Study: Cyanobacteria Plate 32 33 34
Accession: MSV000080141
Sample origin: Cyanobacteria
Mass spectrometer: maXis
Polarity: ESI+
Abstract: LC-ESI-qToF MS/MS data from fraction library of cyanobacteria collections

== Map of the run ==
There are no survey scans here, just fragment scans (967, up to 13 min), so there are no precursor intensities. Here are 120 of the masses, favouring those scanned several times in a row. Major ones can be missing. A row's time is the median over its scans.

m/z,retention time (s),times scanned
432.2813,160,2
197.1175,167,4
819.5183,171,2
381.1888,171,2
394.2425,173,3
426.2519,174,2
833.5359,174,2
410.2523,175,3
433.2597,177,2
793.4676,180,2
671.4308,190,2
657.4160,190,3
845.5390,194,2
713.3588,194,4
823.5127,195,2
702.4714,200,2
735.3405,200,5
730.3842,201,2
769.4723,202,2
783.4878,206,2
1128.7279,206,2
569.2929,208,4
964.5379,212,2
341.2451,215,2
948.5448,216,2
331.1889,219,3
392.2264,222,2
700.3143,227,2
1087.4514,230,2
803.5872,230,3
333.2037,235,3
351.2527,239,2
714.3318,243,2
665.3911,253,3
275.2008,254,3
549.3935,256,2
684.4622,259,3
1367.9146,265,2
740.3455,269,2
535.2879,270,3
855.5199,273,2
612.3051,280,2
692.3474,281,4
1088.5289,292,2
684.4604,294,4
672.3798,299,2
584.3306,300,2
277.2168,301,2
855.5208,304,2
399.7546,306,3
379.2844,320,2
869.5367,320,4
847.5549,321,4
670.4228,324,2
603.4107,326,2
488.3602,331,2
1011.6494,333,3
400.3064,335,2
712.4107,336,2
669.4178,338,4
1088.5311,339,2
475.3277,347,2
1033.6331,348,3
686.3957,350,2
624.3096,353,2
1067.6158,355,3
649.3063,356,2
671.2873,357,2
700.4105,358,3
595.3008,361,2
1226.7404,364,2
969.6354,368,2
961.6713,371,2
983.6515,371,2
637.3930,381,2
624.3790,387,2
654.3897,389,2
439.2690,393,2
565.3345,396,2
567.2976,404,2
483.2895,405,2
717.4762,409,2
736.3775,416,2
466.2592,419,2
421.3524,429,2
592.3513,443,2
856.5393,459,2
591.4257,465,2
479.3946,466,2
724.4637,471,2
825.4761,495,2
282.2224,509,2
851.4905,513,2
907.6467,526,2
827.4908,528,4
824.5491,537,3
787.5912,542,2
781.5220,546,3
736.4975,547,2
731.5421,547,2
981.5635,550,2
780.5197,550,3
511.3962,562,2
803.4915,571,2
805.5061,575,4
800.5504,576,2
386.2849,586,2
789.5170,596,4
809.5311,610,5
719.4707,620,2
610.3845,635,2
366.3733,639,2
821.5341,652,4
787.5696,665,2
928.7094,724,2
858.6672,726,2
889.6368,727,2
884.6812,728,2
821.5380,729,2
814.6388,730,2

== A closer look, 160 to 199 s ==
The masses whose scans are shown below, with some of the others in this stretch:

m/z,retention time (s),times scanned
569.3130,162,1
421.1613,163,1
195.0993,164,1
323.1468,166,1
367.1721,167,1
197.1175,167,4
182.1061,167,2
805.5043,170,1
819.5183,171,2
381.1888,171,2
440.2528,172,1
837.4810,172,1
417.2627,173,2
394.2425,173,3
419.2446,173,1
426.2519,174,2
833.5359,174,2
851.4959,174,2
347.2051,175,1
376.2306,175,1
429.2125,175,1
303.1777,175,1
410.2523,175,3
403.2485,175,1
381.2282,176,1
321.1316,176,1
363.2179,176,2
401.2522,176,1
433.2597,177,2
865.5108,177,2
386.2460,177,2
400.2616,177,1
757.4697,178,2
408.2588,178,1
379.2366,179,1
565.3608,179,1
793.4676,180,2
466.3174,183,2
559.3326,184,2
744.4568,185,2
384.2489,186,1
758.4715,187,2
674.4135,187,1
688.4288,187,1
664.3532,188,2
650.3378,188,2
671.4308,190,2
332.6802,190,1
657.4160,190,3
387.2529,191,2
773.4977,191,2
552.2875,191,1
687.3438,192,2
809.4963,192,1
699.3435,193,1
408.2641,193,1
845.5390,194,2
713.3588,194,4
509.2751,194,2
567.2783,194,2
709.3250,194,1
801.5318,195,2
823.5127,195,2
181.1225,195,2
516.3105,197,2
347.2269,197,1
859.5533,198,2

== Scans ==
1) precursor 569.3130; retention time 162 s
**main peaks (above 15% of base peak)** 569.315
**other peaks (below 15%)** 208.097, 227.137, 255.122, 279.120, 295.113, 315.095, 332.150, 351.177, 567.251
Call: Best ion formula, uncertain: C24H50NaO13+. This ion alone may not settle the call.

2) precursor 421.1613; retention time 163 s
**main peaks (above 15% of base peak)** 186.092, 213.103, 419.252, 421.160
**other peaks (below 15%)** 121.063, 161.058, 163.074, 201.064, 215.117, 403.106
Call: No annotation.

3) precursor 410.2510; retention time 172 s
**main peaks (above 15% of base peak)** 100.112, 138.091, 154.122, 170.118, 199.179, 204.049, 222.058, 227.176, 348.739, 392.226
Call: Fragments with one fitting formula: 170.118 C9H16NO2+, 100.112 C6H14N+.

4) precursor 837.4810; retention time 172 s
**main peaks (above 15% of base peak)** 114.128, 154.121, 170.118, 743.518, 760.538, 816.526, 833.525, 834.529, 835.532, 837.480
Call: Fragments with one fitting formula: 170.118 C9H16NO2+, 114.128 C7H16N+.

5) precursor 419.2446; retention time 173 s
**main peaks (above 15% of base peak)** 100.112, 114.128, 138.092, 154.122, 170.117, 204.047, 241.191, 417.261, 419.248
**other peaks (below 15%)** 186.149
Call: Fragments with one fitting formula: 138.092 C8H12NO+, 114.128 C7H16N+, 100.112 C6H14N+.

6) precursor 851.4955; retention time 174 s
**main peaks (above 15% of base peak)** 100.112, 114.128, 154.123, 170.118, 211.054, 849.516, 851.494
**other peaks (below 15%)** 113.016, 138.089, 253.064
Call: Fragments with one fitting formula: 170.118 C9H16NO2+, 114.128 C7H16N+, 100.112 C6H14N+.

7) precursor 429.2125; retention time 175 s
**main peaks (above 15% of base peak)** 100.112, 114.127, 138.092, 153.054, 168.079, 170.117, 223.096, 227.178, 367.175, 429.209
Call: Fragments with one fitting formula: 138.092 C8H12NO+, 114.127 C7H16N+, 100.112 C6H14N+.

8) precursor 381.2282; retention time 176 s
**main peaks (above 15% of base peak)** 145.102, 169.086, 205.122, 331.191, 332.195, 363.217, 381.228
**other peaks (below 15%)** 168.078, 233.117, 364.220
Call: C21H33O6+; most likely C21H32O6 as [M+H]+. No structure assigned.
Assigned peaks: 145.102 C11H13+; 168.078 C9H12O3+•; 169.086 C9H13O3+; 205.122 C13H17O2+ (C8H16O4 lost); 233.117 C14H17O3+ (C7H16O3 lost); 331.191 C20H27O4+; 363.217 C21H31O5+ (H2O lost); 381.228 C21H33O6+ (precursor)

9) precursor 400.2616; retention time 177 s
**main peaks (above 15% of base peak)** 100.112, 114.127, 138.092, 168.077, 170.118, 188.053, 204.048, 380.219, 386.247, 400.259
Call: Fragments with one fitting formula: 170.118 C9H16NO2+, 138.092 C8H12NO+, 114.127 C7H16N+, 100.112 C6H14N+.

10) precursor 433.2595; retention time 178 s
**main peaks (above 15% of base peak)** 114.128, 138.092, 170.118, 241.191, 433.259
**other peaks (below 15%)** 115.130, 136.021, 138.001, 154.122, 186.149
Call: Fragments with one fitting formula: 138.092 C8H12NO+, 114.128 C7H16N+.

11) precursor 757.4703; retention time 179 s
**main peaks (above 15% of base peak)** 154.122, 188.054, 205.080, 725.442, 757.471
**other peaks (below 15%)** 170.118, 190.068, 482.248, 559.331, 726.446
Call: C40H65N6O6S+; most likely C40H64N6O6S as [M+H]+. No structure assigned.
Assigned peaks: 154.122 C9H16NO+; 170.118 C9H16NO2+; 188.054 C7H10NO5+; 190.068 C11H12NS+; 205.080 C11H13N2S+; 482.248 C27H36N3O3S+; 725.442 C39H61N6O5S+ (CH4O lost); 726.446 C39H62N6O5S+•; 757.471 C40H65N6O6S+ (precursor)
Chance of each structure for C40H64N6O6S [M+H]+: CCC(C)C(C(CC(=O)N1CCCC1C(OC)C(C)C(=O)NC(Cc1ccccc1)c1nccs1)OC)N(C)C(=O)C(NC(=O)C(C)(C)NC)C(C)C 0.18; CCC(C)C(C(CC(=O)N1CCCC1C(OC)C(C)C(=O)NC(Cc1ccccc1)c1nccs1)OC)N(C)C(=O)C(NC(=O)C(C)(C)CN)C(C)C 0.07; CCC(C)C(C(CC(=O)N1CCCC1C(OC)C(C)C(=O)NC(Cc1ccccc1)c1nccs1)OC)N(C)C(=O)C(NC(=O)C(N)C(C)C)C(C)C 0.04; other 0.71

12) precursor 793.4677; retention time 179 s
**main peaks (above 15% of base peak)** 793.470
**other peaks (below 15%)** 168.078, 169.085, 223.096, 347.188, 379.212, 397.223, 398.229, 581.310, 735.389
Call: Best ion formula, uncertain: C41H66N6NaO6S+. This scan alone may not settle the call.
Assigned peaks: 168.078 C10H11NNa+; 735.389 C37H56N6NaO6S+ (C4H10 lost); 793.470 C41H66N6NaO6S+ (precursor)
Chance of each structure for C41H66N6O6S [M+Na]+: CCC(C)C(C(CC(=O)N1CCCC1C(OC)C(C)C(=O)NC(Cc1ccccc1)c1nccs1)OC)N(C)C(=O)C(NC(=O)C(NC)C(C)C)C(C)C 0.42; CCC(C)C(C(CC(=O)N1CCCC1C(OC)C(C)C(=O)NC(Cc1ccccc1)c1nccs1)OC)N(C)C(=O)C(NC(=O)C(C)(C)CNC)C(C)C 0.12; other 0.46

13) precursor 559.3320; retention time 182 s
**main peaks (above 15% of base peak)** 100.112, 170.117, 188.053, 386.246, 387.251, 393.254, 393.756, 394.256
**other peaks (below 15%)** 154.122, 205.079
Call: Tentatively CCC(C)C(NC)C(CC(=O)N1CCCC1C(OC)C(C)C(=O)NC(Cc1ccccc1)c1nccs1)OC or a related isomer (C30H46N4O4S, [M+H]+).
Assigned peaks: 100.112 C6H14N+; 154.122 C9H16NO+; 170.117 C9H16NO2+; 188.053 C11H10NS+; 205.079 C11H13N2S+; 387.251 C24H35O4+ (C6H12N4S lost)

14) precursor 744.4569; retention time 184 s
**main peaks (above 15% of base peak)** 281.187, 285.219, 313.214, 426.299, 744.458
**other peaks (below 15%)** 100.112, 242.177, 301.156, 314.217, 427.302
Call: Fragments with one fitting formula: 100.112 C6H14N+.

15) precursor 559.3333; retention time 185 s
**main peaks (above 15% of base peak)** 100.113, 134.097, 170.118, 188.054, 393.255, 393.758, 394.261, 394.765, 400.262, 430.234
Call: Best ion formula, uncertain: C30H47N4O4S+.
Assigned peaks: 100.113 C6H14N+; 134.097 C9H12N+; 170.118 C9H16NO2+; 188.054 C5H8N4O4+•
Chance of each structure for C30H46N4O4S [M+H]+: CCC(C)C(NC)C(CC(=O)N1CCCC1C(OC)C(C)C(=O)NC(Cc1ccccc1)c1nccs1)OC 0.14; other 0.86

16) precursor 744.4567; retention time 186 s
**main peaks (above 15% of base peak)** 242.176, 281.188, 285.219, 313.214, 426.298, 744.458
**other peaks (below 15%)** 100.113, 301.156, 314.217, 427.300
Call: Fragments with one fitting formula: 100.113 C6H14N+.

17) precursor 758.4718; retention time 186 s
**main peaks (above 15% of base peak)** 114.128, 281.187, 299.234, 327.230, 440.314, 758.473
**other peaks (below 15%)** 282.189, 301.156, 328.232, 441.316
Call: Best ion formula, uncertain: C40H64N5O9+.
Assigned peaks: 114.128 C7H16N+; 281.187 C15H25N2O3+; 299.234 C16H31N2O3+; 301.156 C17H21N2O3+; 758.473 C40H64N5O9+ (precursor)

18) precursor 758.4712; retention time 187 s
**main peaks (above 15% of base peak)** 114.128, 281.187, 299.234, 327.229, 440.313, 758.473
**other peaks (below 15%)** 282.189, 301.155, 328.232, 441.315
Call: Best ion formula, uncertain: C40H64N5O9+.
Assigned peaks: 114.128 C7H16N+; 281.187 C15H25N2O3+; 299.234 C16H31N2O3+; 301.155 C17H21N2O3+; 758.473 C40H64N5O9+ (precursor)

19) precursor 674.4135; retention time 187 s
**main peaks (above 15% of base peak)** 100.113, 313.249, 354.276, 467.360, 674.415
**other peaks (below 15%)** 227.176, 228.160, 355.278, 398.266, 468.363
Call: C35H56N5O8+; most likely C35H55N5O8 as [M+H]+. No structure assigned. This scan alone may not settle the call.
Assigned peaks: 100.113 C6H14N+; 227.176 C12H23N2O2+; 228.160 C12H22NO3+; 313.249 C17H33N2O3+; 674.415 C35H56N5O8+ (precursor)

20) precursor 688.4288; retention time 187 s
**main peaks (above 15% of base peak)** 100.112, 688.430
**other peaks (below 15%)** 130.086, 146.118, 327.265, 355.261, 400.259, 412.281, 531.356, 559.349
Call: C36H58N5O8+; most likely C36H57N5O8 as [M+H]+. No structure assigned.
Assigned peaks: 100.112 C6H14N+; 130.086 C6H12NO2+; 146.118 C7H16NO2+; 327.265 C18H35N2O3+; 400.259 C23H34N3O3+; 412.281 C21H38N3O5+; 688.430 C36H58N5O8+ (precursor)

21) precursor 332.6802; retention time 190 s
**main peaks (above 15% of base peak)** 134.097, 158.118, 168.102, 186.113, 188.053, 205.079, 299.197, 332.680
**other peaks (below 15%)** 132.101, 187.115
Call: No confident match or formula.

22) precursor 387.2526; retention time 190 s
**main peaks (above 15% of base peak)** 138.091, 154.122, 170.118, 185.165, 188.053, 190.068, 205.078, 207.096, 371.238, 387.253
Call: Fragments with one fitting formula: 170.118 C9H16NO2+.

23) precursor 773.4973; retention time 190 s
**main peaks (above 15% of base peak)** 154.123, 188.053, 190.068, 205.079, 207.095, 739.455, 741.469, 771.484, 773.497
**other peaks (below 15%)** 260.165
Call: Losses from the precursor: CH4O to 741.469. Fragments with one fitting formula: 154.123 C9H16NO+.

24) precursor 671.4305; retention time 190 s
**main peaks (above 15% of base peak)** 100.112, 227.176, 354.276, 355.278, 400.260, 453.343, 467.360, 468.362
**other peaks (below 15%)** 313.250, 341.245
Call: Fragments with one fitting formula: 100.112 C6H14N+.

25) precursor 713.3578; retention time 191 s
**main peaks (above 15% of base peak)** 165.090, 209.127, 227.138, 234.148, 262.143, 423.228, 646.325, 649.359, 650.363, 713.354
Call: Best ion formula, uncertain: C37H53N4O8S+.
Assigned peaks: 165.090 C10H13O2+; 209.127 C11H17N2O2+; 227.138 C11H19N2O3+; 234.148 C14H20NO2+; 262.143 C15H20NO3+; 646.325 C34H50N2O8S+•; 713.354 C37H53N4O8S+ (precursor)

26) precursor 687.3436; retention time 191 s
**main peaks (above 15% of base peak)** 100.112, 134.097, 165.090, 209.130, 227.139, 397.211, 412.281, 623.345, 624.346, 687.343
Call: Best ion formula, uncertain: C35H51N4O8S+.
Assigned peaks: 100.112 C6H14N+; 134.097 C9H12N+; 209.130 C11H17N2O2+; 227.139 C11H19N2O3+; 687.343 C35H51N4O8S+ (precursor)

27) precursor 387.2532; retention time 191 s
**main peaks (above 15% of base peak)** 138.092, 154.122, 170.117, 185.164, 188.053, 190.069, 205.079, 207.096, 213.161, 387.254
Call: Not annotated.

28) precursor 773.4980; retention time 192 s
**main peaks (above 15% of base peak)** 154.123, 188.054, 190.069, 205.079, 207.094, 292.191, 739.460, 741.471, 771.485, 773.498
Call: Losses from the precursor: CH4O to 741.471. Fragments with one fitting formula: 154.123 C9H16NO+.

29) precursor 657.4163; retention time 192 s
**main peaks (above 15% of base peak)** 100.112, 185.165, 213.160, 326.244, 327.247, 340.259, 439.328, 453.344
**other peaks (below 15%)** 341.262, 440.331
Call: Fragments with one fitting formula: 100.112 C6H14N+.

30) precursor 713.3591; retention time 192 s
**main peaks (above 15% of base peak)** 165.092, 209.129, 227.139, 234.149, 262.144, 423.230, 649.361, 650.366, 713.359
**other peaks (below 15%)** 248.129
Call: Best ion formula, uncertain: C37H53N4O8S+.
Assigned peaks: 165.092 C10H13O2+; 209.129 C11H17N2O2+; 227.139 C11H19N2O3+; 234.149 C14H20NO2+; 248.129 C14H18NO3+; 262.144 C15H20NO3+; 713.359 C37H53N4O8S+ (precursor)

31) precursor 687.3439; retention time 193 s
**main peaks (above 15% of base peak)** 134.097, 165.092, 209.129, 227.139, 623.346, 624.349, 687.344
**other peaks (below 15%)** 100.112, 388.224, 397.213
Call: Best ion formula, uncertain: C35H51N4O8S+.
Assigned peaks: 100.112 C6H14N+; 134.097 C9H12N+; 165.092 C10H13O2+; 209.129 C11H17N2O2+; 227.139 C11H19N2O3+; 388.224 C21H30N3O4+; 687.344 C35H51N4O8S+ (precursor)

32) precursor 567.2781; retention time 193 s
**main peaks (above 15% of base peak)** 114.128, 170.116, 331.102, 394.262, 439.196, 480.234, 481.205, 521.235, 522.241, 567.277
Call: Losses from the precursor: C2H6O to 521.235. Fragments with one fitting formula: 114.128 C7H16N+. Ranked ion formulas (unconfirmed): C31H37F2N4O4+ 0.10.

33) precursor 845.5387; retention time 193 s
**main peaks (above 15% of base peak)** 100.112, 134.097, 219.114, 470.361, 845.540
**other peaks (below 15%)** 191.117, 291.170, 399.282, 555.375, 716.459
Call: C44H73N6O10+; most likely C44H72N6O10 as [M+H]+. No structure assigned.
Assigned peaks: 100.112 C6H14N+; 134.097 C9H12N+; 191.117 C11H15N2O+; 219.114 C12H15N2O2+; 291.170 C16H23N2O3+; 399.282 C16H39N4O7+; 845.540 C44H73N6O10+ (precursor)

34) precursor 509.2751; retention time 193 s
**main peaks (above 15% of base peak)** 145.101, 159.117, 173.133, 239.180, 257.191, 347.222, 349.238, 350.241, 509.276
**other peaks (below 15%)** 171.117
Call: Best ion formula, uncertain: C27H41O9+.
Assigned peaks: 145.101 C11H13+; 159.117 C12H15+; 171.117 C13H15+; 173.133 C13H17+; 239.180 C18H23+; 257.191 C18H25O+; 347.222 C21H31O4+ (C6H10O5 lost); 349.238 C21H33O4+ (C6H8O5 lost); 509.276 C27H41O9+ (precursor)

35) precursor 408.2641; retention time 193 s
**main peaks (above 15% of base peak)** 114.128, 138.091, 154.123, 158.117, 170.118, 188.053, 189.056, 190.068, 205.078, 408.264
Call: Fragments with one fitting formula: 170.118 C9H16NO2+, 114.128 C7H16N+.

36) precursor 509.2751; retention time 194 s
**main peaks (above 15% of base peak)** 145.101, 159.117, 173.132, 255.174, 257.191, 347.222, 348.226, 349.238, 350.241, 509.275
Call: Best ion formula, uncertain: C27H41O9+.
Assigned peaks: 145.101 C11H13+; 159.117 C12H15+; 173.132 C13H17+; 255.174 C18H23O+; 257.191 C18H25O+; 347.222 C21H31O4+ (C6H10O5 lost); 349.238 C21H33O4+ (C6H8O5 lost); 509.275 C27H41O9+ (precursor)

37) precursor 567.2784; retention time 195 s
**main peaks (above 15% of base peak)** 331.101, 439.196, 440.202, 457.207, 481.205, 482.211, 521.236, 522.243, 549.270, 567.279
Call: Losses from the precursor: C2H6O to 521.236.

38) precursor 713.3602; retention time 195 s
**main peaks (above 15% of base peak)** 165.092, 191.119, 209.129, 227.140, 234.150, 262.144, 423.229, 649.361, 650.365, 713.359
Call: Best ion formula, uncertain: C37H53N4O8S+.
Assigned peaks: 165.092 C10H13O2+; 191.119 C11H15N2O+; 209.129 C11H17N2O2+; 227.140 C11H19N2O3+; 234.150 C14H20NO2+; 262.144 C15H20NO3+; 713.359 C37H53N4O8S+ (precursor)

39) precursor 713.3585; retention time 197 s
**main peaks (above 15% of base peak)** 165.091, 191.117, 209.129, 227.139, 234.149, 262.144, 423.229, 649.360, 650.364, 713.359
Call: Best ion formula, uncertain: C37H53N4O8S+.
Assigned peaks: 165.091 C10H13O2+; 191.117 C11H15N2O+; 209.129 C11H17N2O2+; 227.139 C11H19N2O3+; 234.149 C14H20NO2+; 262.144 C15H20NO3+; 713.359 C37H53N4O8S+ (precursor)

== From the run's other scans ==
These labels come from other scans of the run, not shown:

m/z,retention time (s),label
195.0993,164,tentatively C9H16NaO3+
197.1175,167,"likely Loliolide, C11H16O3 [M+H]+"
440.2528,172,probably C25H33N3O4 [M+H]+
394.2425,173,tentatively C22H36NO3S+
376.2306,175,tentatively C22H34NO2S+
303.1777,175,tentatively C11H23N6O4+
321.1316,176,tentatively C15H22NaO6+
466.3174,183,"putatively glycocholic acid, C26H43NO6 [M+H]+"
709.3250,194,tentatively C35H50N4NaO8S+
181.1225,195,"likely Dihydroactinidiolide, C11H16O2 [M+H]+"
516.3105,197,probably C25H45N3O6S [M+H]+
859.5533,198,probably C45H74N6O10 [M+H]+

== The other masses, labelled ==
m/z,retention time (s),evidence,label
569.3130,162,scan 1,tentatively C24H50NaO13+
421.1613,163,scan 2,unknown
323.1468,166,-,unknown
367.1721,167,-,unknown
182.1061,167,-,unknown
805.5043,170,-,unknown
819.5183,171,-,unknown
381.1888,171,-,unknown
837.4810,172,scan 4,unknown
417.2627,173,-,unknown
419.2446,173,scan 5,unknown
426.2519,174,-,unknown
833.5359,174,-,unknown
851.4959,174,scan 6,unknown
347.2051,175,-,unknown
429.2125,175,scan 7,unknown
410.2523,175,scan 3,unknown
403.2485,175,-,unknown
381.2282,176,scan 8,probably C21H32O6 [M+H]+
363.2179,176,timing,probably [M+H-H2O]+ of the molecule that gives 381.2282 (C21H32O6)
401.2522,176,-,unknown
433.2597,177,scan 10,unknown
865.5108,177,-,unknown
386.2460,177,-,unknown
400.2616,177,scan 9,unknown
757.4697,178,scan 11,probably C40H64N6O6S [M+H]+
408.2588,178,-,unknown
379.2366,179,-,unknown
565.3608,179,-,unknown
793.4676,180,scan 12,tentatively C41H66N6NaO6S+
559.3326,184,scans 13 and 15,"tentatively CCC(C)C(NC)C(CC(=O)N1CCCC1C(OC)C(C)C(=O)NC(Cc1ccccc1)c1nccs1)OC or an isomer, C30H46N4O4S [M+H]+"
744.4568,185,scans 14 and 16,unknown
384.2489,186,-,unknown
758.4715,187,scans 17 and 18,tentatively C40H64N5O9+
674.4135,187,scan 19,probably C35H55N5O8 [M+H]+
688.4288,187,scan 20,probably C36H57N5O8 [M+H]+
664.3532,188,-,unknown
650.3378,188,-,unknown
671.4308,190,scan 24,unknown
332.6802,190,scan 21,unknown
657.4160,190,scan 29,unknown
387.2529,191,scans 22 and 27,unknown
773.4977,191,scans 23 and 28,unknown
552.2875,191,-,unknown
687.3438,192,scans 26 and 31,tentatively C35H51N4O8S+
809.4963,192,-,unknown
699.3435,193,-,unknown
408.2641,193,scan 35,unknown
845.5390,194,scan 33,probably C44H72N6O10 [M+H]+
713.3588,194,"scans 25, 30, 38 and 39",tentatively C37H53N4O8S+
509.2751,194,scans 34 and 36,tentatively C27H41O9+
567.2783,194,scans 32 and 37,unknown
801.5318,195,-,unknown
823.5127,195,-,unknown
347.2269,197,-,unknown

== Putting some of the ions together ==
- At 176 s, 2 masses probably come from one molecule, C21H32O6: 381.2282 [M+H]+ and 363.2179 [M+H-H2O]+.